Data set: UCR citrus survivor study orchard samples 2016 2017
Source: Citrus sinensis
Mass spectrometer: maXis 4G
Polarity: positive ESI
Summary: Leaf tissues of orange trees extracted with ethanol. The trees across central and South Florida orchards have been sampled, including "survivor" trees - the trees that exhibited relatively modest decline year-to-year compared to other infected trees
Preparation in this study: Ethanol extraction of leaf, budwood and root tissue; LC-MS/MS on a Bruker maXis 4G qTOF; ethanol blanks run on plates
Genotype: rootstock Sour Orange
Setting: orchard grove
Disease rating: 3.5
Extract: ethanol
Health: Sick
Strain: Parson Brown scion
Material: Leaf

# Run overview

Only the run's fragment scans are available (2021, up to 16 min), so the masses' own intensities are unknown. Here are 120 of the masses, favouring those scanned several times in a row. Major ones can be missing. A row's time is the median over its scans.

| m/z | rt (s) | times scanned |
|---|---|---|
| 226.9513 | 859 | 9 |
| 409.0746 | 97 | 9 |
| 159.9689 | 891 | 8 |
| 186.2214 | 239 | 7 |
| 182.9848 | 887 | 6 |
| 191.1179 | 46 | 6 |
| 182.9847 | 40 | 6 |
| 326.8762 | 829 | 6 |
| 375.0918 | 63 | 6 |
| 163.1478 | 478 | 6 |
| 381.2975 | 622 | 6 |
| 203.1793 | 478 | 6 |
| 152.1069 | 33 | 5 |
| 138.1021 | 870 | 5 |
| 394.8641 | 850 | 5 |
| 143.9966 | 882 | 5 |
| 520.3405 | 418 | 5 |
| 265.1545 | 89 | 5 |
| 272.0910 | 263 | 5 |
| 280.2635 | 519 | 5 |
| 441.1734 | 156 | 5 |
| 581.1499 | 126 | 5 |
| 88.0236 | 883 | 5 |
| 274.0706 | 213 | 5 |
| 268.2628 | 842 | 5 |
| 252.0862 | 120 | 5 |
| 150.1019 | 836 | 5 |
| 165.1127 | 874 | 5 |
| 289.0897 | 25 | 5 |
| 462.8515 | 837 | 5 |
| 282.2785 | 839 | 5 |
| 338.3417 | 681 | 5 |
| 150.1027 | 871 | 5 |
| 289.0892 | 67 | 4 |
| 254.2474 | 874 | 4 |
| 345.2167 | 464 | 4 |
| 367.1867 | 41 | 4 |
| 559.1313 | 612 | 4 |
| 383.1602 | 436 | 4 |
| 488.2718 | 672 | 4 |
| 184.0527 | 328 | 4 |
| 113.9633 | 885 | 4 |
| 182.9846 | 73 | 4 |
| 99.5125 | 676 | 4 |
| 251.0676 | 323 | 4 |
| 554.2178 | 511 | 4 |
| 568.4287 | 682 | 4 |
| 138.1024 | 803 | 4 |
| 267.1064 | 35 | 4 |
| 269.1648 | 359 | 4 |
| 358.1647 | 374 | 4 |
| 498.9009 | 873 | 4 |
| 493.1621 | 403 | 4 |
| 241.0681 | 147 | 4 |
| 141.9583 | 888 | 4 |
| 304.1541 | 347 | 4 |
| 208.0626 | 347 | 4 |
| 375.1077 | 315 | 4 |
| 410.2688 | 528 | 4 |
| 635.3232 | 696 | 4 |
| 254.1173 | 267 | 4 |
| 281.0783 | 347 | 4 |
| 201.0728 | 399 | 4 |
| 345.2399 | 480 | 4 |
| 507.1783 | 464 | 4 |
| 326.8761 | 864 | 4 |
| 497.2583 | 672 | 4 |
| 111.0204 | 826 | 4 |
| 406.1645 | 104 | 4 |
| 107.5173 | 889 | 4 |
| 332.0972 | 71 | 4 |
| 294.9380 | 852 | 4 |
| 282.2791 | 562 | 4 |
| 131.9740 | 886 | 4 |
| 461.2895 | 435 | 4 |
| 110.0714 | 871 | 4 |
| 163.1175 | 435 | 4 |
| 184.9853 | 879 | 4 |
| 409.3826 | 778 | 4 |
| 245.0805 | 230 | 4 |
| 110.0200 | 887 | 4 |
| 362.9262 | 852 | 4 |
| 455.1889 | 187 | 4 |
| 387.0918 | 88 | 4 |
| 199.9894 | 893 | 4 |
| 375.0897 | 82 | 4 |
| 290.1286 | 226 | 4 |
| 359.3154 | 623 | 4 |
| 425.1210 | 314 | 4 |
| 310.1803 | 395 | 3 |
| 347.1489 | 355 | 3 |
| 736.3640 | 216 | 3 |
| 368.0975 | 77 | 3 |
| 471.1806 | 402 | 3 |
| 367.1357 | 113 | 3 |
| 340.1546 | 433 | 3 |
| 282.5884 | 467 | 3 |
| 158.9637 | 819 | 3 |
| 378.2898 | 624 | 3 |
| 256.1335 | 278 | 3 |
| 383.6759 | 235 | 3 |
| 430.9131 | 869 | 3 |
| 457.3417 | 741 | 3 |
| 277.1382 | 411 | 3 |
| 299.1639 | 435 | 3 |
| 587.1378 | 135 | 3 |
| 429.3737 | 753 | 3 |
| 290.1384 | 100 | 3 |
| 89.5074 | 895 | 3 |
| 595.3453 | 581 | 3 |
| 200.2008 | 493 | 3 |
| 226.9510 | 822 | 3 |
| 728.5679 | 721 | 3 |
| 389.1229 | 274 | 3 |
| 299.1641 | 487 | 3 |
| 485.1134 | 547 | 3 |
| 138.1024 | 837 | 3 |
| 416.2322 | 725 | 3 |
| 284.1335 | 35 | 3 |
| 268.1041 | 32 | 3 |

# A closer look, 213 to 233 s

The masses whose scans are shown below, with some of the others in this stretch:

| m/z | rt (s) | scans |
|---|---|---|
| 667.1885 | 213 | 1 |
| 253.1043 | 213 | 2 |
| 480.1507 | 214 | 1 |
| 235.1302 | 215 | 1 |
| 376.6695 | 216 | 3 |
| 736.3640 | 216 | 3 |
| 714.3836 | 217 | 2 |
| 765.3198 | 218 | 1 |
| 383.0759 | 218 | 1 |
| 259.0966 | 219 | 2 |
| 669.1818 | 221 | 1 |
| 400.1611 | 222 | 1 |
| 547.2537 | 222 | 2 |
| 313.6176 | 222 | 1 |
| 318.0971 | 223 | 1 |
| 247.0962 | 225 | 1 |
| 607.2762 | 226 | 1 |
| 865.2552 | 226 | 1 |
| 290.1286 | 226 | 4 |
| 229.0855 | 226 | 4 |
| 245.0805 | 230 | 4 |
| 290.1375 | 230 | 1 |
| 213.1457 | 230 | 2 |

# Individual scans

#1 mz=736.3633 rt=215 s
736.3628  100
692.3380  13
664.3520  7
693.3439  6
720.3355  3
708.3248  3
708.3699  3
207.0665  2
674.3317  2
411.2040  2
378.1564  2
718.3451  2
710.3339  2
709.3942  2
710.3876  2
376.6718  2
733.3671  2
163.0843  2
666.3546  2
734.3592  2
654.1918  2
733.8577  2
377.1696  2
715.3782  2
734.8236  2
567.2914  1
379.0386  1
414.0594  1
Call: Tentative composition C35H51N7NaO9+.

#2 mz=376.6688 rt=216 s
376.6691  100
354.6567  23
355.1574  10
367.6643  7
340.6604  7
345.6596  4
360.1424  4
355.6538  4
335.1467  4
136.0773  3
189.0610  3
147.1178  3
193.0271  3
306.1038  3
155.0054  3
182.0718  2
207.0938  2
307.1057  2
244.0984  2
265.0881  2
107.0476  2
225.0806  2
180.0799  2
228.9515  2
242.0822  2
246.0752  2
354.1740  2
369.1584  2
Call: Reads as inorganic or metal-containing ion. This scan alone may not settle the call.

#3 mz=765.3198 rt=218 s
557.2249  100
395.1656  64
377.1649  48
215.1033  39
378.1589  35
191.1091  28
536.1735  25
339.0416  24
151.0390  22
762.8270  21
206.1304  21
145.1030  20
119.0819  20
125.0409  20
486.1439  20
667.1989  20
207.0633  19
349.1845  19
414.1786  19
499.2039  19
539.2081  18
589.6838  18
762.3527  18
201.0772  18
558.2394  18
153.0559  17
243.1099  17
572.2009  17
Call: Tentative composition C34H53O19+. This scan alone may not settle the call.

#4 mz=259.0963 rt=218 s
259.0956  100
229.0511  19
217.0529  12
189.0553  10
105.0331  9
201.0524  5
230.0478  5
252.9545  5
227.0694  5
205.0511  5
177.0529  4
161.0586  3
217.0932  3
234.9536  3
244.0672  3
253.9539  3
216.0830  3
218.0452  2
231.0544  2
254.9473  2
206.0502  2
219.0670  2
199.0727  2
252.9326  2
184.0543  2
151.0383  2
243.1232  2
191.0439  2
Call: The ion is C15H15O4+.

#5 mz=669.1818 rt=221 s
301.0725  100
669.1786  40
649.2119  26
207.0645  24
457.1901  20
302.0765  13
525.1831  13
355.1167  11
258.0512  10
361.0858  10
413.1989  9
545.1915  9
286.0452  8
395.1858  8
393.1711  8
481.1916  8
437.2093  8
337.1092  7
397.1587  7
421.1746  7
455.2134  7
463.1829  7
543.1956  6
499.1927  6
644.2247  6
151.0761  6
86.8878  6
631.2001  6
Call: The ion is C33H33O15+. This scan alone may not settle the call.

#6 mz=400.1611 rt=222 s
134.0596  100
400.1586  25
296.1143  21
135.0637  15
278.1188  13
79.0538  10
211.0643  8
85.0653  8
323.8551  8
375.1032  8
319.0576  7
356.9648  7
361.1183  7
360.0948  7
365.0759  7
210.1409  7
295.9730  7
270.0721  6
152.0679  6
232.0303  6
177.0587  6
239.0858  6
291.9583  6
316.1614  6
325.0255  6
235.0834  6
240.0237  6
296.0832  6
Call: Tentative composition C19H22N5O5+.
Peak formulas, by exact mass: 79.0538 C6H7+; 85.0653 C5H9O+; 134.0596 C8H8NO+; 296.1143 C15H14N5O2+; 400.1586 C19H22N5O5+ (precursor)

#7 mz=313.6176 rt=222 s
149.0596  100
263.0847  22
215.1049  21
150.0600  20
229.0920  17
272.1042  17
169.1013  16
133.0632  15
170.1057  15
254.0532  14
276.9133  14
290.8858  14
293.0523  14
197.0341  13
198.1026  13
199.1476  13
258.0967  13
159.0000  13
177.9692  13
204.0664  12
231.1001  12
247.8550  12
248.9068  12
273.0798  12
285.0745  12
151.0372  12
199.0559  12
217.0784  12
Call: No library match. Formula: undetermined.

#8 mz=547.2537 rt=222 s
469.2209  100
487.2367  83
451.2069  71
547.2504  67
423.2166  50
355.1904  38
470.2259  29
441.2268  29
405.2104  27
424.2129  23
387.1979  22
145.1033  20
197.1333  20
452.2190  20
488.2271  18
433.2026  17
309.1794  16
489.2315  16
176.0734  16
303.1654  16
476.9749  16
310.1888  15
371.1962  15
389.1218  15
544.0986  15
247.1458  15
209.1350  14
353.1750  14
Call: Tentative composition C29H39O10+. This scan alone may not settle the call.

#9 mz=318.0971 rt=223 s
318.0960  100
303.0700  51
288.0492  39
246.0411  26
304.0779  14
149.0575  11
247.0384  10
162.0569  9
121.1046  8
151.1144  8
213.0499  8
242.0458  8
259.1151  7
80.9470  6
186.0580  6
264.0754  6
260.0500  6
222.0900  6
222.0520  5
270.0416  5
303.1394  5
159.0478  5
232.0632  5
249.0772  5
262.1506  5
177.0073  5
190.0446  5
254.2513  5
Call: Likely formula C16H15NO6 ([M+H]+, ion C16H16NO6+).

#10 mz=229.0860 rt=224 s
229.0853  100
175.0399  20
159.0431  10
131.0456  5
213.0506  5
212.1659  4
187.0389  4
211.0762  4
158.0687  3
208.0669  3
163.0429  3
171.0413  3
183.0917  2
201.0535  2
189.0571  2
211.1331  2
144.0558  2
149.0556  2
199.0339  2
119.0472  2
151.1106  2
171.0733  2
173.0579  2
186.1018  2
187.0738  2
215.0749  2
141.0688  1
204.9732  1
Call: The ion is C14H13O3+.

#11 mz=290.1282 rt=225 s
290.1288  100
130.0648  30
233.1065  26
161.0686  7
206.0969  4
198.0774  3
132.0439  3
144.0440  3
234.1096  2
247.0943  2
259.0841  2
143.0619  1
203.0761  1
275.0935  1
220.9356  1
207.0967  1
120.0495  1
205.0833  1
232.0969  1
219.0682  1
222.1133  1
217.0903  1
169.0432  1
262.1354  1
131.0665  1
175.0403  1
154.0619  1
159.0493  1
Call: Likely formula C18H15N3O ([M+H]+, ion C18H16N3O+).
Peak formulas, by exact mass: 130.0648 C9H8N+; 132.0439 C8H6NO+; 144.0440 C9H6NO+; 198.0774 C12H10N2O+•; 206.0969 C15H12N+; 233.1065 C16H13N2+; 290.1288 C18H16N3O+ (precursor)

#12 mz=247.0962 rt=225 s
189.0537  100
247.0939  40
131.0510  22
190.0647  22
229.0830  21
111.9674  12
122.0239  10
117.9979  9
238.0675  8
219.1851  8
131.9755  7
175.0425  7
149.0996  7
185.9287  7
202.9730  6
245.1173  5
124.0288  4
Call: [M+H]+ of C14H14O4; best candidate, uncertain: Diallyl phthalate, C=CCOC(=O)c1ccccc1C(=O)OCC=C.
Structure candidates for C14H14O4 [M+H]+, most likely first: Diallyl phthalate, C=CCOC(=O)c1ccccc1C(=O)OCC=C 56%; other 44%
Peak formulas, by exact mass: 189.0537 C11H9O3+; 247.0939 C14H15O4+ (precursor)

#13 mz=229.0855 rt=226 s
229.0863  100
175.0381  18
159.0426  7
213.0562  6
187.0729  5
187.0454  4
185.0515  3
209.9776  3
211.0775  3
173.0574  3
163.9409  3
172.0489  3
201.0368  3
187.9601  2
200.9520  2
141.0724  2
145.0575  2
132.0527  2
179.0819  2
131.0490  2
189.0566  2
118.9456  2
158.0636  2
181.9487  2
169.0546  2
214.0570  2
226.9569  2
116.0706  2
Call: The ion is C14H13O3+.

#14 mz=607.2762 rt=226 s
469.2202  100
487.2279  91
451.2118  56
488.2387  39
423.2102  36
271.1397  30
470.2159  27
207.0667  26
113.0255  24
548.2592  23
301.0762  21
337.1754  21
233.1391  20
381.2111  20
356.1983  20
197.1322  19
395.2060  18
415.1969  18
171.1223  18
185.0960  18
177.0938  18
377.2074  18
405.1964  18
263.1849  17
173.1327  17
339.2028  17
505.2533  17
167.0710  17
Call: Tentative composition C31H43O12+. This scan alone may not settle the call.

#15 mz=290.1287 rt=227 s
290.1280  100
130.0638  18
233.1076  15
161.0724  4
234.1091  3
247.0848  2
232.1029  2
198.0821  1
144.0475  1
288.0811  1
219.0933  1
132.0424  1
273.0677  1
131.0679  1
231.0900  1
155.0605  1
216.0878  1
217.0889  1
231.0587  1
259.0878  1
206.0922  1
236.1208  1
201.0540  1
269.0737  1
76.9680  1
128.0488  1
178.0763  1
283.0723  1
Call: Likely formula C18H15N3O ([M+H]+, ion C18H16N3O+). This scan alone may not settle the call.
Structure candidates for C18H15N3O [M+H]+, most likely first: 2-(1H-indol-3-ylmethyl)-3-methyl-2,7-naphthyridin-1-one, Cc1cc2ccncc2c(=O)n1Cc1c[nH]c2ccccc12 15%; other 85%
Peak formulas, by exact mass: 130.0638 C9H8N+; 155.0605 C10H7N2+; 233.1076 C16H13N2+; 290.1280 C18H16N3O+ (precursor)

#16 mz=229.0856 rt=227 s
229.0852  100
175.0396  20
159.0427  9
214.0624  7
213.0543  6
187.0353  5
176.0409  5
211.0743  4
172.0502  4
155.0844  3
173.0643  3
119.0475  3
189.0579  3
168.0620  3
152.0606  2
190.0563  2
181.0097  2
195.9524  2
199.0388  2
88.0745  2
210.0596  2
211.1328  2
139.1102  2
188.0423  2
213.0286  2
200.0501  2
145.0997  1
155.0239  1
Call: The ion is C14H13O3+.

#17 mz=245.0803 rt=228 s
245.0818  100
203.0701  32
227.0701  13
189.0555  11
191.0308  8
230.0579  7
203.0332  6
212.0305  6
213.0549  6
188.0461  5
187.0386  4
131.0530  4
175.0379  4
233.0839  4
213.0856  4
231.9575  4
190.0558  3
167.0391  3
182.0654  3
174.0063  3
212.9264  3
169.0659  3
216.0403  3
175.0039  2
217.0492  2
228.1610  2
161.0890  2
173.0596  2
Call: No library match. Formula: undetermined. Neutral losses: H2O to 227.0701, CH4O to 213.0549, C2H2O to 203.0701, C3H6 to 203.0332.

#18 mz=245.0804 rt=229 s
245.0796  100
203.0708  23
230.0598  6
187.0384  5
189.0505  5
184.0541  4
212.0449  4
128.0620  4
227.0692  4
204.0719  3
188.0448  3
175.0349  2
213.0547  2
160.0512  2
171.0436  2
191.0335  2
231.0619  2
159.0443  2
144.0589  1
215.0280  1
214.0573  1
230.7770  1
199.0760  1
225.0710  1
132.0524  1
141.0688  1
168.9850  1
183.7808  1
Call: The ion is C14H13O4+. This scan alone may not settle the call.
Structure candidates for C14H12O4 [M+H]+, most likely first: Demethylluvangetin, CC1(C)C=Cc2cc3ccc(=O)oc3c(O)c2O1 4%; Apiumetin, C=C(C)C1Cc2cc3ccc(=O)oc3c(O)c2O1 3%; 3-Hydroxyxanthyletin, CC1(C)C=Cc2cc3cc(O)c(=O)oc3cc2O1 3%; C=C(C)C1Cc2c(cc3oc(=O)ccc3c2O)O1 3%; other 87%
Peak formulas, by exact mass: 128.0620 C10H8+•; 141.0688 C11H9+; 159.0443 C10H7O2+; 171.0436 C11H7O2+; 187.0384 C11H7O3+; 191.0335 C10H7O4+; 203.0708 C12H11O3+; 213.0547 C13H9O3+; 227.0692 C14H11O3+; 245.0796 C14H13O4+ (precursor)

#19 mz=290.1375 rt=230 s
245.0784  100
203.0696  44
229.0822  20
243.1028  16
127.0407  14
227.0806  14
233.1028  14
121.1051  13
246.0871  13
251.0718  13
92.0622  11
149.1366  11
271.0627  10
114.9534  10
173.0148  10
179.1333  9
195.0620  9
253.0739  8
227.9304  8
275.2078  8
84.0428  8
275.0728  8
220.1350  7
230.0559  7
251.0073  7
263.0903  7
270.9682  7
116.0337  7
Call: Tentative composition C16H20NO4+. This scan alone may not settle the call.

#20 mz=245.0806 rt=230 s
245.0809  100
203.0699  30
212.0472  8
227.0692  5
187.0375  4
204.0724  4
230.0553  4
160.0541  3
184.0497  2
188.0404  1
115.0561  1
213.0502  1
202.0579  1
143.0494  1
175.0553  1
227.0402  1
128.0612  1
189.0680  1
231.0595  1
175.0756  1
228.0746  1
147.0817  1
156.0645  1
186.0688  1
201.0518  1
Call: The ion is C14H13O4+. This scan alone may not settle the call.
Structure candidates for C14H12O4 [M+H]+, most likely first: Suberenone, COc1cc2oc(=O)ccc2cc1C=CC(C)=O 16%; 7-methoxy-8-[(E)-3-oxobut-1-enyl]chromen-2-one, COc1ccc2ccc(=O)oc2c1C=CC(C)=O 8%; other 76%
Peak formulas, by exact mass: 203.0699 C12H11O3+; 212.0472 C13H8O3+•; 227.0692 C14H11O3+; 245.0809 C14H13O4+ (precursor)

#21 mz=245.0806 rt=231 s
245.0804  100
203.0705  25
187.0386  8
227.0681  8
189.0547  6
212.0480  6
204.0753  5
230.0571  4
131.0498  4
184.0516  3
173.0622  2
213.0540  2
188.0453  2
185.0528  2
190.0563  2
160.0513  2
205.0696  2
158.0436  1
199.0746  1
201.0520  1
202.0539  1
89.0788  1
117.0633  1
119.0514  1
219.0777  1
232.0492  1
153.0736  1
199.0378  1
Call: The ion is C14H13O4+. This scan alone may not settle the call.
Structure candidates for C14H12O4 [M+H]+, most likely first: Suberenone, COc1cc2oc(=O)ccc2cc1C=CC(C)=O 16%; 7-methoxy-8-[(E)-3-oxobut-1-enyl]chromen-2-one, COc1ccc2ccc(=O)oc2c1C=CC(C)=O 8%; other 76%
Peak formulas, by exact mass: 131.0498 C9H7O+; 184.0516 C12H8O2+•; 187.0386 C11H7O3+; 189.0547 C11H9O3+; 199.0746 C13H11O2+; 203.0705 C12H11O3+; 230.0571 C13H10O4+•; 245.0804 C14H13O4+ (precursor)

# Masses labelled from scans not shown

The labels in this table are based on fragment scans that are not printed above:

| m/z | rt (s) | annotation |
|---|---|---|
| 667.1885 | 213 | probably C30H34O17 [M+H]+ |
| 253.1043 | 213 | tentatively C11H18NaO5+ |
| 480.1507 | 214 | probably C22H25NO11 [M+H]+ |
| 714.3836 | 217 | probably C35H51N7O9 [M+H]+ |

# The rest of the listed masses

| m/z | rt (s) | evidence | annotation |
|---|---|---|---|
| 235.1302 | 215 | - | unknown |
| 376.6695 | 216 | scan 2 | probably an inorganic or metal-containing ion |
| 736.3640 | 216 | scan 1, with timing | probably [M+Na]+ of the molecule that gives 714.3836 (C35H51N7O9) |
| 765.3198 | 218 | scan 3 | tentatively C34H53O19+ |
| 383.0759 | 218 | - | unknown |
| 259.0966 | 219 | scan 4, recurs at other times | probably C15H15O4+ (perhaps background, or a peak's tail) |
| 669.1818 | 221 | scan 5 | probably C33H33O15+ |
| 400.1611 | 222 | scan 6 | tentatively C19H22N5O5+ |
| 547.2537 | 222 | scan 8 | tentatively C29H39O10+ |
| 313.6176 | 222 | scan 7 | unknown |
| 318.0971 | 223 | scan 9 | probably C16H15NO6 [M+H]+ |
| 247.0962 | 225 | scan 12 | tentatively Diallyl phthalate, C14H14O4 [M+H]+, usually a lab contaminant |
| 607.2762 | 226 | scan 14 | tentatively C31H43O12+ |
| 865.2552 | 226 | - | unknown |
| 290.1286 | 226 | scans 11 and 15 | probably C18H15N3O [M+H]+ |
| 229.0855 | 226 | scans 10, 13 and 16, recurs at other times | probably C14H13O3+ (perhaps background, or a peak's tail) |
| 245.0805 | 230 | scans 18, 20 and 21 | probably C14H13O4+ |
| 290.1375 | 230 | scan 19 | tentatively C16H20NO4+ |
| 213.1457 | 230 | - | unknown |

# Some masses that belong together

- At 217 s, 2 masses probably come from one molecule, C35H51N7O9: 714.3836 [M+H]+ and 736.3640 [M+Na]+.